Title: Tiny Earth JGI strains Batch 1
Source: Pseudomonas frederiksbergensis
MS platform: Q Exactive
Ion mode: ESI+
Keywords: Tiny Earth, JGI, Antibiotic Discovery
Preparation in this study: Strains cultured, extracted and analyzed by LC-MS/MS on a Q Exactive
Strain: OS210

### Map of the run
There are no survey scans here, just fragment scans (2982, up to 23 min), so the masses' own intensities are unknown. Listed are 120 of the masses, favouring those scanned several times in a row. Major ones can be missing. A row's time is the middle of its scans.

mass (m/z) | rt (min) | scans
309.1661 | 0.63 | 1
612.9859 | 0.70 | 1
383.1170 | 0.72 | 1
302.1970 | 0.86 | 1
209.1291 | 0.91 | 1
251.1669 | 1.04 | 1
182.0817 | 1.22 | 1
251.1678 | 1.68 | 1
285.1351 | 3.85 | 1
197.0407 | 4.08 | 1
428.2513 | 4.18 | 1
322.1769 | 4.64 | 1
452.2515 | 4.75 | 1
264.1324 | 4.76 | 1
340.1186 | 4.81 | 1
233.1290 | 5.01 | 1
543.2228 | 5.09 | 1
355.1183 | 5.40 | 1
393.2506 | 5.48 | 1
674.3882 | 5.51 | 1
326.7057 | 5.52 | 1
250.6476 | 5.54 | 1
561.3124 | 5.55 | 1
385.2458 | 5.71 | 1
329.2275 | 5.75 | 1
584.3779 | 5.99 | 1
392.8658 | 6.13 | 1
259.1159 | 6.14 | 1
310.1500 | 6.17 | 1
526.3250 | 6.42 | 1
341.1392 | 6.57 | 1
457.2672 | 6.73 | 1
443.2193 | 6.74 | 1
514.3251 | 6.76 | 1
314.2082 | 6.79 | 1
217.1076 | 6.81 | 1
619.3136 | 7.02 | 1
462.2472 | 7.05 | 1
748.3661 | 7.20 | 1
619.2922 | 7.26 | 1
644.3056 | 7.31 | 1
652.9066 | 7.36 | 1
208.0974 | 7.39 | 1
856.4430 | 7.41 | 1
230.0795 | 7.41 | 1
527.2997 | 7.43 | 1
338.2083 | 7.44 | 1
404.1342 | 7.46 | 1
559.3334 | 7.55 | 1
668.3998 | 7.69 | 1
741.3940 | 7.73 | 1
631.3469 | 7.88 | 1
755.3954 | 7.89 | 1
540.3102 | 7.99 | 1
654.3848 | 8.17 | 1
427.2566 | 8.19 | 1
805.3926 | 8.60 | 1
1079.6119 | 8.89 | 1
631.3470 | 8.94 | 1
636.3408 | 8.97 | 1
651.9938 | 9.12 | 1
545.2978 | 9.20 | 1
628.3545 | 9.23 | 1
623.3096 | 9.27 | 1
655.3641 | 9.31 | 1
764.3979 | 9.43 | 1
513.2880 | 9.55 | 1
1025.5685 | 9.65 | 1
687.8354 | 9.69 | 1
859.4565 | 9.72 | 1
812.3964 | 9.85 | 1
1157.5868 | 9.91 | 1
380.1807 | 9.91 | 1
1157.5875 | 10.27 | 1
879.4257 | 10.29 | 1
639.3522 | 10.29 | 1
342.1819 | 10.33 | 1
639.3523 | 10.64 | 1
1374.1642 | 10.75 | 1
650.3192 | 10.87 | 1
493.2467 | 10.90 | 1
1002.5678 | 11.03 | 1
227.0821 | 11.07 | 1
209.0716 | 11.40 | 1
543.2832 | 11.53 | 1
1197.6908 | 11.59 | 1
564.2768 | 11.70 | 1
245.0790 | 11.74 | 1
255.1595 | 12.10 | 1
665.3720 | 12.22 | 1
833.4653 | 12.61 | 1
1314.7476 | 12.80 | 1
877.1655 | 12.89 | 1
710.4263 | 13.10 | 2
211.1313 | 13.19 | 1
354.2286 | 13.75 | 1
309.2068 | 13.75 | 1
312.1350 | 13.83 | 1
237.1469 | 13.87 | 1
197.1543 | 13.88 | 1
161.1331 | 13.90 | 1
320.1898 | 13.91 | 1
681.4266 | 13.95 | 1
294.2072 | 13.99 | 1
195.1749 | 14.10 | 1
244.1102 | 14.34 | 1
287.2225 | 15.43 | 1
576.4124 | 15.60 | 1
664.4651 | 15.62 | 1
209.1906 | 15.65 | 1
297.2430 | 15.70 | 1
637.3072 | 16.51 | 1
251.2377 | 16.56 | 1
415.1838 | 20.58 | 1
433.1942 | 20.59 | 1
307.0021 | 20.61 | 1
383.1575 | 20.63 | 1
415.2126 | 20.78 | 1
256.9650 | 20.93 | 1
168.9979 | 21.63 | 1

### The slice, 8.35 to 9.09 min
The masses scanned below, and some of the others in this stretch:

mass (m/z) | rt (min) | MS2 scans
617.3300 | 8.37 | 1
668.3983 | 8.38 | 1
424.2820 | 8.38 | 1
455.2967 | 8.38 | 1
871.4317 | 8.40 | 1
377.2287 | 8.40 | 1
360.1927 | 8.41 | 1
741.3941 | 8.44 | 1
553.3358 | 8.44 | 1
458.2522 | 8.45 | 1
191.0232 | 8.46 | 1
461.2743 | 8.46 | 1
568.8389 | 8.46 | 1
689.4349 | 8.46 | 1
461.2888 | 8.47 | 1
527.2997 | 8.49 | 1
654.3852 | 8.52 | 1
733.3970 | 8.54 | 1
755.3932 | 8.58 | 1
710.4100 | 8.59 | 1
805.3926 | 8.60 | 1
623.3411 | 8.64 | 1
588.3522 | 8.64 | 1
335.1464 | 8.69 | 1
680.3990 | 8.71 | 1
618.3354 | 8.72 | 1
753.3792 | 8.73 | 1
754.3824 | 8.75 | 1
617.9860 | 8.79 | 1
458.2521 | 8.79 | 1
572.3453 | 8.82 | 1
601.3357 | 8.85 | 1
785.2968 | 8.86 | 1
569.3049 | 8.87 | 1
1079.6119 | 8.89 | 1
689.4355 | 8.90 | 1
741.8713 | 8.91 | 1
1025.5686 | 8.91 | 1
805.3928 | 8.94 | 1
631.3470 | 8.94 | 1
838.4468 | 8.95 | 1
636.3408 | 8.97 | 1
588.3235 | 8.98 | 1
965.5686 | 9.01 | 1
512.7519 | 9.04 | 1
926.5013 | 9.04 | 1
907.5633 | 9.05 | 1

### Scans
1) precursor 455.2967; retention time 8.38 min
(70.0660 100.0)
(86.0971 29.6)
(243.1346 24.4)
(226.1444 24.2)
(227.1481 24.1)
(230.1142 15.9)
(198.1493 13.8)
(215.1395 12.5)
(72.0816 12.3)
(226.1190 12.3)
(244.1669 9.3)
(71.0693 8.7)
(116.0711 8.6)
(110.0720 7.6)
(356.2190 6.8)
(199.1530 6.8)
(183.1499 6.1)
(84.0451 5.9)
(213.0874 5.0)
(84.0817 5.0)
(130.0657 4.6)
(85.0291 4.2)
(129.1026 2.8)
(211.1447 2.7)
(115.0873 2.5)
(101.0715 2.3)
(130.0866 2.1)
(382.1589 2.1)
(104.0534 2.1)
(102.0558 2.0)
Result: By mass alone: 116.0711 C5H10NO2+, 110.0720 C5H8N3+, 86.0971 C5H12N+, 84.0451 C4H6NO+. Commonly read as 86.0971 (leucine or isoleucine immonium), though other structures fit.

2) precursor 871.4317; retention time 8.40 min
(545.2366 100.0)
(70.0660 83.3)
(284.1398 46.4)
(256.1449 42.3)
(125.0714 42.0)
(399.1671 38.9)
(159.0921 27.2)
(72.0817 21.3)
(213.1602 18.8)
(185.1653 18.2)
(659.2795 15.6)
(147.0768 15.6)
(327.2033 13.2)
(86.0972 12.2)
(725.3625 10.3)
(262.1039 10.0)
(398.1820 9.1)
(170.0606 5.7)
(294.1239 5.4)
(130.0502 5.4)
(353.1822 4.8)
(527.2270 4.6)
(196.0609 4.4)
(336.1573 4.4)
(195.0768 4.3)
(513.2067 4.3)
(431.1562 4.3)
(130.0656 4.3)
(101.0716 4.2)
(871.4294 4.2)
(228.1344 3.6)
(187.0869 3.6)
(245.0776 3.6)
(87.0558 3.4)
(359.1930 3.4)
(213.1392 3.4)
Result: Likely formula C40H58N10O12 ([M+H]+, ion C40H59N10O12+). (p = 0.74).
Peak formulas, by exact mass: 871.4294: precursor; 659.2795: C29H39N8O10+; 513.2067: C19H29N8O9+; 398.1820: C19H28NO8+; 294.1239: C17H16N3O2+; 284.1398: C16H18N3O2+; 262.1039: C9H16N3O6+; 256.1449: C15H18N3O+; 213.1602: C11H21N2O2+; 196.0609: C9H10NO4+; 195.0768: C9H11N2O3+; 185.1653: C10H21N2O+; 170.0606: C11H8NO+; 159.0921: C10H11N2+; 147.0768: C5H11N2O3+; 130.0656: C9H8N+; 130.0502: C5H8NO3+; 125.0714: C6H9N2O+; 101.0716: C4H9N2O+; 86.0972: C5H12N+; 72.0817: C4H10N+; 70.0660: C4H8N+

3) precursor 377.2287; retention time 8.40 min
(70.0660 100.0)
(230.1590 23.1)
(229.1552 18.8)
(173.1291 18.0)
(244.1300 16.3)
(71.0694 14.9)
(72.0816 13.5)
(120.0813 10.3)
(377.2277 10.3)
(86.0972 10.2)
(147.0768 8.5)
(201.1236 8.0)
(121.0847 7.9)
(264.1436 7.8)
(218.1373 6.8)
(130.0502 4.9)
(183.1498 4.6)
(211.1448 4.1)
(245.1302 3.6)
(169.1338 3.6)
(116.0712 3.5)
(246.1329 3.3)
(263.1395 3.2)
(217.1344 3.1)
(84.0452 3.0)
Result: Tentative composition C17H33N2O7+. The call may need more than this one scan. (p = 0.55).
Peak formulas, by exact mass: 377.2277: precursor; 229.1552: C11H21N2O3+; 211.1448: C11H19N2O2+; 201.1236: C9H17N2O3+; 183.1498: C10H19N2O+; 173.1291: C8H17N2O2+; 147.0768: C5H11N2O3+; 130.0502: C5H8NO3+; 120.0813: C8H10N+; 86.0972: C5H12N+; 72.0816: C4H10N+; 70.0660: C4H8N+

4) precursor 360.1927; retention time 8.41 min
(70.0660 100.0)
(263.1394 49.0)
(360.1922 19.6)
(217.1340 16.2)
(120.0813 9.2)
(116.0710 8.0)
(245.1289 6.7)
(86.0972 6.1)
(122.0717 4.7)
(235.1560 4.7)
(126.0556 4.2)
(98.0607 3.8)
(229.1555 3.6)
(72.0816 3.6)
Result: Tentatively Pro-Pro-Phe, O=C(O)C(Cc1ccccc1)NC(=O)C1CCCN1C(=O)C1CCCN1 or a related isomer (C19H25N3O4, [M+H]+). (p = 0.52).
Peak formulas, by exact mass: 360.1922: precursor; 263.1394: C14H19N2O3+ (C5H7NO lost); 245.1289: C14H17N2O2+; 217.1340: C13H17N2O+; 126.0556: C6H8NO2+; 122.0717: C6H8N3+; 120.0813: C8H10N+; 116.0710: C5H10NO2+; 86.0972: C5H12N+; 70.0660: C4H8N+
Candidates for C19H25N3O4 [M+H]+, with the chance of each: Pro-Pro-Phe, O=C(O)C(Cc1ccccc1)NC(=O)C1CCCN1C(=O)C1CCCN1 42%; not listed 58%

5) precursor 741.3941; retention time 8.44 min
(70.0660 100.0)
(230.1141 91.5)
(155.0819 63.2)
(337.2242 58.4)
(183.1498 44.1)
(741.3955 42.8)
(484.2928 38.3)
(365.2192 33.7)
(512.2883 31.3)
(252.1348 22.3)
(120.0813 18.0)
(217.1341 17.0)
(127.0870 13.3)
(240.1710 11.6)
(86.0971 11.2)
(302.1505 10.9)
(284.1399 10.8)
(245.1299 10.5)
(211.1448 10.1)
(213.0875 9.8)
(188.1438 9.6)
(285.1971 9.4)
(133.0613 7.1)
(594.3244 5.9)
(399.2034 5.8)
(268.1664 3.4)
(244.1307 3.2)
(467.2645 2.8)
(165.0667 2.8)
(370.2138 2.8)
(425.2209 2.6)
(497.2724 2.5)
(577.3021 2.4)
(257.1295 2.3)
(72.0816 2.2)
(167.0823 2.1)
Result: Tentatively CCC(C)C(NC(=O)C1CCCN1C(=O)CNC(=O)C1CCCN1C(=O)C(N)Cc1ccccc1)C(=O)N1CCCC1C(=O)NC(CC(N)=O)C(=O)O or a related isomer (C36H52N8O9, [M+H]+). (p = 0.50).
Peak formulas, by exact mass: 741.3955: precursor; 302.1505: C16H20N3O3+; 285.1971: C18H25N2O+; 284.1399: C16H18N3O2+; 252.1348: C12H18N3O3+; 245.1299: C14H17N2O2+; 240.1710: C12H22N3O2+; 230.1141: C9H16N3O4+; 217.1341: C13H17N2O+; 213.0875: C9H13N2O4+; 211.1448: C11H19N2O2+; 188.1438: C13H18N+; 183.1498: C10H19N2O+; 155.0819: C7H11N2O2+; 133.0613: C4H9N2O3+; 127.0870: C6H11N2O+; 120.0813: C8H10N+; 86.0971: C5H12N+; 70.0660: C4H8N+
Candidates for C36H52N8O9 [M+H]+, with the chance of each: CCC(C)C(NC(=O)C1CCCN1C(=O)CNC(=O)C1CCCN1C(=O)C(N)Cc1ccccc1)C(=O)N1CCCC1C(=O)NC(CC(N)=O)C(=O)O 38%; not listed 62%

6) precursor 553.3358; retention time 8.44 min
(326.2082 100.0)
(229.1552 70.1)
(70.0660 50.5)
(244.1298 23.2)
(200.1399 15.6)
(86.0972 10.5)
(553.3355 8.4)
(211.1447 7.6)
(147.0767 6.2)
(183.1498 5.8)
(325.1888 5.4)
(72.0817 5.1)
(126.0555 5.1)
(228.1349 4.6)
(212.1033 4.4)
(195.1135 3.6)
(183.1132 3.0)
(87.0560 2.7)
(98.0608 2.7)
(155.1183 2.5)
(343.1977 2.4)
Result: Tentatively CCC(C)C(NC(=O)C(N)CC(N)=O)C(=O)N1CCCC1C(=O)N1CCCC1C(=O)NC(CC(C)C)C(=O)O or a related isomer (C26H44N6O7, [M+H]+). (p = 0.53).
Peak formulas, by exact mass: 553.3355: precursor; 326.2082: C16H28N3O4+; 325.1888: C15H25N4O4+; 244.1298: C10H18N3O4+; 229.1552: C11H21N2O3+; 228.1349: C10H18N3O3+; 212.1033: C9H14N3O3+; 211.1447: C11H19N2O2+; 200.1399: C9H18N3O2+; 183.1498: C10H19N2O+; 147.0767: C5H11N2O3+; 126.0555: C6H8NO2+; 86.0972: C5H12N+; 72.0817: C4H10N+; 70.0660: C4H8N+

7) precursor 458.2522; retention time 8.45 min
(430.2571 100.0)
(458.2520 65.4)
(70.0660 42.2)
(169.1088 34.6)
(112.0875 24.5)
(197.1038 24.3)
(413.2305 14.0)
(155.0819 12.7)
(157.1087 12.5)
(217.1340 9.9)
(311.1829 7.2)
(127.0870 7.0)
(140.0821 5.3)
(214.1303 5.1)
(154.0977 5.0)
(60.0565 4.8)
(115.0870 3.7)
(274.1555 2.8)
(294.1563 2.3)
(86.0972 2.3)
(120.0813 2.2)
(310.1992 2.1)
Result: Tentative composition C22H32N7O4+. (p = 0.80). Likely class: Carboxylic acids and derivatives.
Peak formulas, by exact mass: 458.2520: precursor; 430.2571: C21H32N7O3+ (CO lost); 413.2305: C21H29N6O3+ (CH3NO lost); 311.1829: C13H23N6O3+; 217.1340: C13H17N2O+; 214.1303: C8H16N5O2+; 197.1038: C8H13N4O2+; 169.1088: C7H13N4O+; 157.1087: C6H13N4O+; 155.0819: C7H11N2O2+; 154.0977: C7H12N3O+; 140.0821: C6H10N3O+; 127.0870: C6H11N2O+; 112.0875: C5H10N3+; 70.0660: C4H8N+
Candidates for C22H31N7O4 [M+H]+, with the chance of each: N=C(N)NCCCC1NC(=O)CNC(=O)C2CCCN2C(=O)C(Cc2ccccc2)NC1=O (in silico) 8%; N=C(N)NCCCC1NC(=O)C(Cc2ccccc2)NC(=O)C2CCCN2C(=O)CNC1=O (in silico) 4%; not listed 88%

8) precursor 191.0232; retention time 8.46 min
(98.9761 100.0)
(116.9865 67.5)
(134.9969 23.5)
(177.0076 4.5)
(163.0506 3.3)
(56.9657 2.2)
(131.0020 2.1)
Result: Probably not a sample metabolite as such: calcium adduct ion, CaC5H11O5+. (p = 0.88)

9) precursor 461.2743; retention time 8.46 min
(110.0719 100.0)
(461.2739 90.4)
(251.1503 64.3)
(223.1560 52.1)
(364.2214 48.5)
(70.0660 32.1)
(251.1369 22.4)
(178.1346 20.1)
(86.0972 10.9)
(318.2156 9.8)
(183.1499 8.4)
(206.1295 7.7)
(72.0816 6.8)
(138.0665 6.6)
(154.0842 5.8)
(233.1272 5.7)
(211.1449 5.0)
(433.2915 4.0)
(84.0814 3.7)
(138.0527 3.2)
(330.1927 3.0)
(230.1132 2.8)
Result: Likely formula C22H38N4O5 ([M+Na]+, ion C22H38N4NaO5+). (p = 0.84). Likely class: Polypeptides. This ion alone may not settle the call.
Peak formulas, by exact mass: 461.2739: precursor; 364.2214: C17H31N3NaO4+ (C5H7NO lost); 318.2156: C16H29N3NaO2+; 233.1272: C11H18N2NaO2+; 223.1560: C11H19N4O+; 211.1449: C11H19N2O2+; 206.1295: C11H16N3O+; 183.1499: C10H19N2O+; 178.1346: C10H16N3+; 154.0842: C6H13NNaO2+; 138.0665: C6H8N3O+; 110.0719: C5H8N3+; 86.0972: C5H12N+; 72.0816: C4H10N+; 70.0660: C4H8N+

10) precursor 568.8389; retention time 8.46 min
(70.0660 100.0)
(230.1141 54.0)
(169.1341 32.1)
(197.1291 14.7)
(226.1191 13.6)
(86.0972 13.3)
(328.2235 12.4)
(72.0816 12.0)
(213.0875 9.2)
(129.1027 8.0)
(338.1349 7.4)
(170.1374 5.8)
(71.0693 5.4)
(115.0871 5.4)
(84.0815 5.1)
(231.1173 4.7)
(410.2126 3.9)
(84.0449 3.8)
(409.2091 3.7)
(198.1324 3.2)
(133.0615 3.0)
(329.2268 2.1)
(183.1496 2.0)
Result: By mass alone: 169.1341 C9H17N2O+, 129.1027 C6H13N2O+, 115.0871 C5H11N2O+, 86.0972 C5H12N+, 84.0815 C5H10N+.

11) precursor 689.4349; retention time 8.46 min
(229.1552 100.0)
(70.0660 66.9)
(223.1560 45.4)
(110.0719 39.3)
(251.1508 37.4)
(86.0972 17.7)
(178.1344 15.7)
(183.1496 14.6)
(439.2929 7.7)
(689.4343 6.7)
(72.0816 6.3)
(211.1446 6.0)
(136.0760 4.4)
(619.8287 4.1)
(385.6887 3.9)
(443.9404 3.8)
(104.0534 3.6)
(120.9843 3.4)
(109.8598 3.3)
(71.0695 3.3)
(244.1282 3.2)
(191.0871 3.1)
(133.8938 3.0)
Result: Tentatively CC(C)CC(NC(=O)C1CCCN1C(=O)C(CC(C)C)NC(=O)C1CCCN1C(=O)C(CC(C)C)NC(=O)C(N)Cc1cnc[nH]1)C(=O)O or a related isomer (C34H56N8O7, [M+H]+). (p = 0.51).
Peak formulas, by exact mass: 689.4343: precursor; 439.2929: C22H39N4O5+; 229.1552: C11H21N2O3+; 223.1560: C11H19N4O+; 211.1446: C11H19N2O2+; 183.1496: C10H19N2O+; 178.1344: C10H16N3+; 136.0760: C8H10NO+; 110.0719: C5H8N3+; 86.0972: C5H12N+; 72.0816: C4H10N+; 70.0660: C4H8N+
Candidates for C34H56N8O7 [M+H]+, with the chance of each: CC(C)CC(NC(=O)C1CCCN1C(=O)C(CC(C)C)NC(=O)C1CCCN1C(=O)C(CC(C)C)NC(=O)C(N)Cc1cnc[nH]1)C(=O)O 31%; CC(C)CC(N)C(=O)NC(Cc1cnc[nH]1)C(=O)NC(CC(C)C)C(=O)N1CCCC1C(=O)NC(CC(C)C)C(=O)N1CCCC1C(=O)O 4%; not listed 65%

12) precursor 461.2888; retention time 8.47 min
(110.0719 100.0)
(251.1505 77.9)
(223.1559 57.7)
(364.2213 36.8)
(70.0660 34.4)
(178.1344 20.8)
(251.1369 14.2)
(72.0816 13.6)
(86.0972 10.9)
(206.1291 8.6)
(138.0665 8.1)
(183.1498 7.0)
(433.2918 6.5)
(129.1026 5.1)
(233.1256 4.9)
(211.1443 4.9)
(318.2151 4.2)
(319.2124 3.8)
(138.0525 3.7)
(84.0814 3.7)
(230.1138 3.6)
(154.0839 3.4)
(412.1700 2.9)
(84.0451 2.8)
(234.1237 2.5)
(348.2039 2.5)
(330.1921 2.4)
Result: By mass alone: 138.0665 C6H8N3O+, 129.1026 C6H13N2O+, 110.0719 C5H8N3+, 86.0972 C5H12N+. Commonly read as 110.0719 (histidine immonium), though other structures fit.

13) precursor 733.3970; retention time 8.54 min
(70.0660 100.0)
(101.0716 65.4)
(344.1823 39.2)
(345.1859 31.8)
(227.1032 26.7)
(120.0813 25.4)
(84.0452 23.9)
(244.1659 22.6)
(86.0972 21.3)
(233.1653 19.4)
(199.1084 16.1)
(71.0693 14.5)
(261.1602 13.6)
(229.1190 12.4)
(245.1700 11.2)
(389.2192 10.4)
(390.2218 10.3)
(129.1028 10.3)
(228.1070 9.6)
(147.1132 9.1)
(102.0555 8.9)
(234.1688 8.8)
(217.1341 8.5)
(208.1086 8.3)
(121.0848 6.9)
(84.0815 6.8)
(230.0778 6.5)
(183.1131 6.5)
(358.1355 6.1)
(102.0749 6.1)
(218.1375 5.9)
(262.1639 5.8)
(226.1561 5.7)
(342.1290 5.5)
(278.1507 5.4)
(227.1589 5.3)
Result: Elutes with scan 11, and together they fit one molecule, C34H56N8O7, as [M+H]+ there and [M+2Na-H]+ here. Without that clue: By mass alone: 147.1132 C6H15N2O2+, 129.1028 C6H13N2O+, 120.0813 C8H10N+, 102.0555 C4H8NO2+, 101.0716 C4H9N2O+, 86.0972 C5H12N+, 84.0815 C5H10N+, 84.0452 C4H6NO+. Commonly read as 120.0813 (phenylalanine immonium), 86.0972 (leucine or isoleucine immonium), 84.0452 (glutamate or glutamine fragment), though other structures fit.

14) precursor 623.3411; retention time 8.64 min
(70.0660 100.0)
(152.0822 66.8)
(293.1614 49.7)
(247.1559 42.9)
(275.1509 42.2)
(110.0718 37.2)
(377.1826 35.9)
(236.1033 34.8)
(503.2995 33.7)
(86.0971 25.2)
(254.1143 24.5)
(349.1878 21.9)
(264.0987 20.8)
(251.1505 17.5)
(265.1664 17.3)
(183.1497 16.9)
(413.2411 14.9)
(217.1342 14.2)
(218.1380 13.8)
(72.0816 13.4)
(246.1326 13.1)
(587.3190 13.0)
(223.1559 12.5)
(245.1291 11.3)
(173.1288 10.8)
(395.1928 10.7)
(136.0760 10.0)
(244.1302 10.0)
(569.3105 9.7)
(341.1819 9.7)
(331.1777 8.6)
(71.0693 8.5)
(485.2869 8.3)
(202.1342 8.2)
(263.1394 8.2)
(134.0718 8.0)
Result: By mass alone: 173.1288 C8H17N2O2+, 152.0822 C7H10N3O+, 136.0760 C8H10NO+, 134.0718 C7H8N3+, 110.0718 C5H8N3+, 86.0971 C5H12N+. Commonly read as 110.0718 (histidine immonium), 86.0971 (leucine or isoleucine immonium), though other structures fit.

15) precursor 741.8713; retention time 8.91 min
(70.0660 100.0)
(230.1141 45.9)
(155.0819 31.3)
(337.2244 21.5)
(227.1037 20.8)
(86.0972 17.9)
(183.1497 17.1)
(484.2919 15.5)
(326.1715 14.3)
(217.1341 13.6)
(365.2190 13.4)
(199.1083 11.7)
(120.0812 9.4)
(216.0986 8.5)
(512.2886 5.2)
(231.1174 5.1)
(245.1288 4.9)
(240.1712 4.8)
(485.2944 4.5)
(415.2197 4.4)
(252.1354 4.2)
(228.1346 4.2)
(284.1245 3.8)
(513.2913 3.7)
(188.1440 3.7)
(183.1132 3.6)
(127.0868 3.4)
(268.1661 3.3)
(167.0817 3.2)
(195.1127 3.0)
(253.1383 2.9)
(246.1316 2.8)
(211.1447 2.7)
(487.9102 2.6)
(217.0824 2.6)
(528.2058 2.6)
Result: By mass alone: 155.0819 C7H11N2O2+, 120.0812 C8H10N+, 86.0972 C5H12N+. Commonly read as 86.0972 (leucine or isoleucine immonium), though other structures fit.

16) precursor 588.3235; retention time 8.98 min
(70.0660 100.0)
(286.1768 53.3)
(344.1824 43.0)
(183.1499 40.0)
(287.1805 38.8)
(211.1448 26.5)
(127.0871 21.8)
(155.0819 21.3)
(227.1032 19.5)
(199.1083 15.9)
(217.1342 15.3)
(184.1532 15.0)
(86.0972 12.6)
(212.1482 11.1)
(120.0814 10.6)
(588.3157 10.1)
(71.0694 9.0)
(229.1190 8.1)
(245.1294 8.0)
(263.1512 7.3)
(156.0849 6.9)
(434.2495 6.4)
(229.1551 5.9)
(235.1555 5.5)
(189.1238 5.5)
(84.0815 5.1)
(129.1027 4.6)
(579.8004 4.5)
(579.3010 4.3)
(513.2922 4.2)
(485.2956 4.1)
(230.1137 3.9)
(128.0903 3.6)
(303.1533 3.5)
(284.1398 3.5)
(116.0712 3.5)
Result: By mass alone: 155.0819 C7H11N2O2+, 127.0871 C6H11N2O+, 120.0814 C8H10N+, 84.0815 C5H10N+.

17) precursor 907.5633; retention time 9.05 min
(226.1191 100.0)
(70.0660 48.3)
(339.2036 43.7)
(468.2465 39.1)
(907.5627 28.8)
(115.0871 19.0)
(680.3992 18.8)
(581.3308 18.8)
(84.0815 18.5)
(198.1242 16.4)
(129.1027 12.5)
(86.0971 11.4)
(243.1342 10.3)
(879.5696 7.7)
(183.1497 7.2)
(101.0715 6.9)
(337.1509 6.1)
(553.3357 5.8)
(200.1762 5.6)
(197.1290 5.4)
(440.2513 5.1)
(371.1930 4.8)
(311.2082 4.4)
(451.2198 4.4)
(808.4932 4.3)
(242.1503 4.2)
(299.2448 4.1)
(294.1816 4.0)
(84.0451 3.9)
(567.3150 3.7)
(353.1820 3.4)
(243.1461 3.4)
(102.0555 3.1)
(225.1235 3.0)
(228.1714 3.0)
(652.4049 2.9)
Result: Likely formula C43H74N10O11 ([M+H]+, ion C43H75N10O11+). (p = 0.78).
Peak formulas, by exact mass: 907.5627: precursor; 879.5696: C42H75N10O10+ (CO lost); 680.3992: C32H54N7O9+; 581.3308: C27H45N6O8+; 299.2448: C15H31N4O2+; 294.1816: C15H24N3O3+; 243.1342: C11H19N2O4+; 242.1503: C11H20N3O3+; 226.1191: C10H16N3O3+; 200.1762: C10H22N3O+; 198.1242: C9H16N3O2+; 197.1290: C10H17N2O2+; 183.1497: C10H19N2O+; 129.1027: C6H13N2O+; 115.0871: C5H11N2O+; 101.0715: C4H9N2O+; 86.0971: C5H12N+; 84.0815: C5H10N+; 70.0660: C4H8N+

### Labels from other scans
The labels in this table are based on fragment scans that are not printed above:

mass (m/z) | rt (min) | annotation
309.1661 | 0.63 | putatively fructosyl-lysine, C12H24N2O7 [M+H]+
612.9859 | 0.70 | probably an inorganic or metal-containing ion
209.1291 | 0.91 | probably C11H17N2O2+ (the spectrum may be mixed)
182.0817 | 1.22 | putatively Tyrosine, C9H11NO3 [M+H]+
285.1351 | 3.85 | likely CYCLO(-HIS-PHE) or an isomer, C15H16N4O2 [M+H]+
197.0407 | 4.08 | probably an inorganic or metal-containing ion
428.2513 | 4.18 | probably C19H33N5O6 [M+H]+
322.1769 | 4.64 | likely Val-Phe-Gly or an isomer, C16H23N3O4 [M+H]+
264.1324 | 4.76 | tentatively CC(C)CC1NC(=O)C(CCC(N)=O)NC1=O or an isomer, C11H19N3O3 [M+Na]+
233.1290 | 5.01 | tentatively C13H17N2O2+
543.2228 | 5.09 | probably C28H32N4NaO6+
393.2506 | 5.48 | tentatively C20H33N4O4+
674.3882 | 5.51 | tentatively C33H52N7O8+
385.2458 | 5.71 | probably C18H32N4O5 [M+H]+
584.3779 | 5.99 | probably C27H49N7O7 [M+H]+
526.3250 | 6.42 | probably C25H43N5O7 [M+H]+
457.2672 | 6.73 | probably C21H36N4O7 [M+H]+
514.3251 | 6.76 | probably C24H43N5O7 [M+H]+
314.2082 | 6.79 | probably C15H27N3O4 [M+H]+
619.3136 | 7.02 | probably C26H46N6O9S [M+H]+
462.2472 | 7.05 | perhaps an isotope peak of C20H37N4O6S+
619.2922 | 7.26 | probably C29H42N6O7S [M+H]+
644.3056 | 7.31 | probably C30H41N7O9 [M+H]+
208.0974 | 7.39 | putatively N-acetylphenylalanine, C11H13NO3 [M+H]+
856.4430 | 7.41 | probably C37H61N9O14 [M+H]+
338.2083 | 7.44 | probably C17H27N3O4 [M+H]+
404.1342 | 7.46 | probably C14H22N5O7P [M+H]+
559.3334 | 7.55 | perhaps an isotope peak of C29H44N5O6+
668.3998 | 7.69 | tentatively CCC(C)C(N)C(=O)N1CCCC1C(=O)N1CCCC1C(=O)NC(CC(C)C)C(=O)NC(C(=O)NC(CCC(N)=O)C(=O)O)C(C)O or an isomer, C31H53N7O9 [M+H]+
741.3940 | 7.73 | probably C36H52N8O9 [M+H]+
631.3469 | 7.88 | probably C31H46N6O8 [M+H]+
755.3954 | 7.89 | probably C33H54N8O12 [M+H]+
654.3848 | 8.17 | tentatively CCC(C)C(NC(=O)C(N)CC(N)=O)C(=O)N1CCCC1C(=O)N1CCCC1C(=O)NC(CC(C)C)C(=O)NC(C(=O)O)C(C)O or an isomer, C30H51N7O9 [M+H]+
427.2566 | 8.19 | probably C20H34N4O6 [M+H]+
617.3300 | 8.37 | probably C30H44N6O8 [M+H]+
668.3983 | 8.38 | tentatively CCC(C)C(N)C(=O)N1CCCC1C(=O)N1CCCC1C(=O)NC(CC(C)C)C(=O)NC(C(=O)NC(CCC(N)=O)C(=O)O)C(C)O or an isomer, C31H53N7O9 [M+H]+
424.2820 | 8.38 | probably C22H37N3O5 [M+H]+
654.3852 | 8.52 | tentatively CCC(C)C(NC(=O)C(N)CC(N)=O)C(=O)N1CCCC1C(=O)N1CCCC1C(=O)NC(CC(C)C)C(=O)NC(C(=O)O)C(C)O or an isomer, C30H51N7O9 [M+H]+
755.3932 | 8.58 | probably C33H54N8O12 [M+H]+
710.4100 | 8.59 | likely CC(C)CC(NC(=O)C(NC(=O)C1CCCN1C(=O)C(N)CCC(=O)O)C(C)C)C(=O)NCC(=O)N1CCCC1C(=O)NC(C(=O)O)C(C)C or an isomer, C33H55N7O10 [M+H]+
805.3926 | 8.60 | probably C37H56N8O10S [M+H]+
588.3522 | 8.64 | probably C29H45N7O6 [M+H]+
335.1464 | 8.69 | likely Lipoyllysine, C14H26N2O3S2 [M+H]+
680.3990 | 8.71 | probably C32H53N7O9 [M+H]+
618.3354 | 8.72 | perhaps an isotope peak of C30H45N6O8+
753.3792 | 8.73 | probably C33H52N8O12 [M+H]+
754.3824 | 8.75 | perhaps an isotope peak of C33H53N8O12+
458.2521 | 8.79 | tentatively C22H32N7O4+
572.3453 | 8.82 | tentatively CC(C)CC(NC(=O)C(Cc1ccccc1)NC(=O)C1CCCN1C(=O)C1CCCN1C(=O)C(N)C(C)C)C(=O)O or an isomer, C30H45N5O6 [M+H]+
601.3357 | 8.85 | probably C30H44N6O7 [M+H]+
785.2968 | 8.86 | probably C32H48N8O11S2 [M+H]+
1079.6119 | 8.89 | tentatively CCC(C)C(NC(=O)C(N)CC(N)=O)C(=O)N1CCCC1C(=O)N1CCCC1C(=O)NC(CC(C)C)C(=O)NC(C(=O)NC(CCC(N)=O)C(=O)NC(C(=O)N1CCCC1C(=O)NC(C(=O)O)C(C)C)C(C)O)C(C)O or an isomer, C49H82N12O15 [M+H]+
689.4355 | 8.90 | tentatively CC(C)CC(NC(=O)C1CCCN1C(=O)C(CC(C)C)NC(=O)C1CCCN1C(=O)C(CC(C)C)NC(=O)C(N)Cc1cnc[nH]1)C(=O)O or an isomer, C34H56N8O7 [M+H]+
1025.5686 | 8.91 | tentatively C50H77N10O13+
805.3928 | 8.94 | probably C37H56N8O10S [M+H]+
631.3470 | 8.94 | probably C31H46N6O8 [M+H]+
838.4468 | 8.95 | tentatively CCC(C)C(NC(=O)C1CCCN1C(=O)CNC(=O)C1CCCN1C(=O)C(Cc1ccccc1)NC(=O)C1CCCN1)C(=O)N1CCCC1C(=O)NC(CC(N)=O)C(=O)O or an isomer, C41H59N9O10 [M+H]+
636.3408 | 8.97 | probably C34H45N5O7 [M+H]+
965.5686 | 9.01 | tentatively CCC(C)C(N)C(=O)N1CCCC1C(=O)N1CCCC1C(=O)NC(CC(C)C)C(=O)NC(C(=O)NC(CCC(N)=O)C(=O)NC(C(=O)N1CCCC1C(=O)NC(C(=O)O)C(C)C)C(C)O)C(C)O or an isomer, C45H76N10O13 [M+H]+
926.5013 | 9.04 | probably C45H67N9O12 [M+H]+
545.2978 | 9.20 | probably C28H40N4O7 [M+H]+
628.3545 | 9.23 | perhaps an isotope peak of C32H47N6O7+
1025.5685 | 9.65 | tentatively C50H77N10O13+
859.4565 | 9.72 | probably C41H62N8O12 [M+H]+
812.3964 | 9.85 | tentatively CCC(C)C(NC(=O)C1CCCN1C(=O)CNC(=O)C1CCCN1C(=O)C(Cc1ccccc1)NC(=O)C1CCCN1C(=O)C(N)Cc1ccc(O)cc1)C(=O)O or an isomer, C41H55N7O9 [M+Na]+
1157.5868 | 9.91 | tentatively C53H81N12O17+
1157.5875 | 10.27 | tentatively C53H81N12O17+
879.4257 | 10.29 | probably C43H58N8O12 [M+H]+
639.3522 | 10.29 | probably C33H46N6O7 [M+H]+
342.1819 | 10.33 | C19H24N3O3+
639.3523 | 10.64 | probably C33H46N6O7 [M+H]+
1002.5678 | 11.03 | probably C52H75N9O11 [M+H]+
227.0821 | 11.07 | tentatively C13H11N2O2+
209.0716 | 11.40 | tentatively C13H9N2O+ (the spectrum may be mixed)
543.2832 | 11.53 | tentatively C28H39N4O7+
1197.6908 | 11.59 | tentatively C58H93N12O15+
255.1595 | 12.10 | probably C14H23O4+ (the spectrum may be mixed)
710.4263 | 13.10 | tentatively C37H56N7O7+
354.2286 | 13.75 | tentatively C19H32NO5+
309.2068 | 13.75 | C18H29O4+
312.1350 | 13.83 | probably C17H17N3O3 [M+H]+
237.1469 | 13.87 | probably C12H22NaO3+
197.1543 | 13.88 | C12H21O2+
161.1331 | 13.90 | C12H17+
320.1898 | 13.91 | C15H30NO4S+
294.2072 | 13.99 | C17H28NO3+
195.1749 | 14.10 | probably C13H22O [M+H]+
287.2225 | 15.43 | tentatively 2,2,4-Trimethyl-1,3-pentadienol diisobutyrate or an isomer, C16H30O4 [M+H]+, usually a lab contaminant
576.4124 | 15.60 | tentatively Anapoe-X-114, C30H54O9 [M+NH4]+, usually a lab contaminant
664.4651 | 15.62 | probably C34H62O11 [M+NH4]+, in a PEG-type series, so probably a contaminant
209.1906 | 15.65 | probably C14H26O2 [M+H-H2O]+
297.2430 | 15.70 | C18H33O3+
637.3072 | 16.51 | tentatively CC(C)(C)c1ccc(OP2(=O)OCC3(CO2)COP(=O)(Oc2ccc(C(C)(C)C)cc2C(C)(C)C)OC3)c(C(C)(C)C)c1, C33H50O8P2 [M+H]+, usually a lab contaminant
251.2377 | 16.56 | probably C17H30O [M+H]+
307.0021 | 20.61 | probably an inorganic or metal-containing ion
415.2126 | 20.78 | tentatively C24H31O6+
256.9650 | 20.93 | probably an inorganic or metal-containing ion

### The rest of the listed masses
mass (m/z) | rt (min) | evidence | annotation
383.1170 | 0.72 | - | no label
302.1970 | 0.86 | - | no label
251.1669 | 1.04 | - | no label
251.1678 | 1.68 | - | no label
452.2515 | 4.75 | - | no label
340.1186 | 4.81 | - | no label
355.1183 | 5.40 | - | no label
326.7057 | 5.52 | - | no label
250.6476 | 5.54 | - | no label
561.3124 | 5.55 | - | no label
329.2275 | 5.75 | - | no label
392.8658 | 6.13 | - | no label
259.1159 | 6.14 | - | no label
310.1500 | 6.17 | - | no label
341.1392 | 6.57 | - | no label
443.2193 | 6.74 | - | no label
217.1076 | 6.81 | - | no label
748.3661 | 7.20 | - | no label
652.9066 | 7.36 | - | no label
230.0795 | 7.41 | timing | probably [M+Na]+ of the molecule that gives 208.0974 (putatively N-acetylphenylalanine)
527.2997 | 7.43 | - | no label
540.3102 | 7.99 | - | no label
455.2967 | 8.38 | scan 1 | no label
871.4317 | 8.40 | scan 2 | probably C40H58N10O12 [M+H]+
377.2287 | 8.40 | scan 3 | tentatively C17H33N2O7+
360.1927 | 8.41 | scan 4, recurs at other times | tentatively Pro-Pro-Phe or an isomer, C19H25N3O4 [M+H]+ (perhaps background, or a peak's tail)
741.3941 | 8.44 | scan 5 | tentatively CCC(C)C(NC(=O)C1CCCN1C(=O)CNC(=O)C1CCCN1C(=O)C(N)Cc1ccccc1)C(=O)N1CCCC1C(=O)NC(CC(N)=O)C(=O)O or an isomer, C36H52N8O9 [M+H]+
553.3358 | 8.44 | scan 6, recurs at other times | tentatively CCC(C)C(NC(=O)C(N)CC(N)=O)C(=O)N1CCCC1C(=O)N1CCCC1C(=O)NC(CC(C)C)C(=O)O or an isomer, C26H44N6O7 [M+H]+ (perhaps background, or a peak's tail)
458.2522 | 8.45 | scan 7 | tentatively C22H32N7O4+
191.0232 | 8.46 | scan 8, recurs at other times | probably a calcium adduct ion (perhaps background, or a peak's tail)
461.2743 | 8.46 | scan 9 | probably C22H38N4O5 [M+Na]+
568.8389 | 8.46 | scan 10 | no label
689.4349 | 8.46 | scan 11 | tentatively CC(C)CC(NC(=O)C1CCCN1C(=O)C(CC(C)C)NC(=O)C1CCCN1C(=O)C(CC(C)C)NC(=O)C(N)Cc1cnc[nH]1)C(=O)O or an isomer, C34H56N8O7 [M+H]+
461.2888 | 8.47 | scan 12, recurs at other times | no label (perhaps background, or a peak's tail)
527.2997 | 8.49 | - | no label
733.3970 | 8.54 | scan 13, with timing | probably [M+2Na-H]+ of the molecule that gives 689.4349 (C34H56N8O7)
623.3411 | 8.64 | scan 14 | no label
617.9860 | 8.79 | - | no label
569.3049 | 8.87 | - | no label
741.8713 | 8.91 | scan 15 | no label
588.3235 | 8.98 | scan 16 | no label
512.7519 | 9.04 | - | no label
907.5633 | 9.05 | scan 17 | probably C43H74N10O11 [M+H]+
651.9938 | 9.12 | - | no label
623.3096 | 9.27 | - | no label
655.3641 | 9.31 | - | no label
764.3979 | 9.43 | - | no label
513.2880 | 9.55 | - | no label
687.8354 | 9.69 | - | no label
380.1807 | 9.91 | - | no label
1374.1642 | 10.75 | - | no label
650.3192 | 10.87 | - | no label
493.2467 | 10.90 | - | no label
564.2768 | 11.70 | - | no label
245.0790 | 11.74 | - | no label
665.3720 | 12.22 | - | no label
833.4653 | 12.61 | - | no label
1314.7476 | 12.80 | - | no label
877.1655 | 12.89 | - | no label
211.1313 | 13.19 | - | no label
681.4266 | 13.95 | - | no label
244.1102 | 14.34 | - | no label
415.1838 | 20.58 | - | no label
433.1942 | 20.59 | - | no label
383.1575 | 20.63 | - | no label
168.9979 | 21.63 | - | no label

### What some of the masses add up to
- At 7.39 min, 2 masses probably come from one molecule, putatively N-acetylphenylalanine (C11H13NO3): 208.0974 [M+H]+ and 230.0795 [M+Na]+.
- At 8.46 min, 2 masses probably come from one molecule, tentatively CC(C)CC(NC(=O)C1CCCN1C(=O)C(CC(C)C)NC(=O)C1CCCN1C(=O)C(CC(C)C)NC(=O)C(N)Cc1cnc[nH]1)C(=O)O or an isomer (C34H56N8O7): 689.4349 [M+H]+ and 733.3970 [M+2Na-H]+.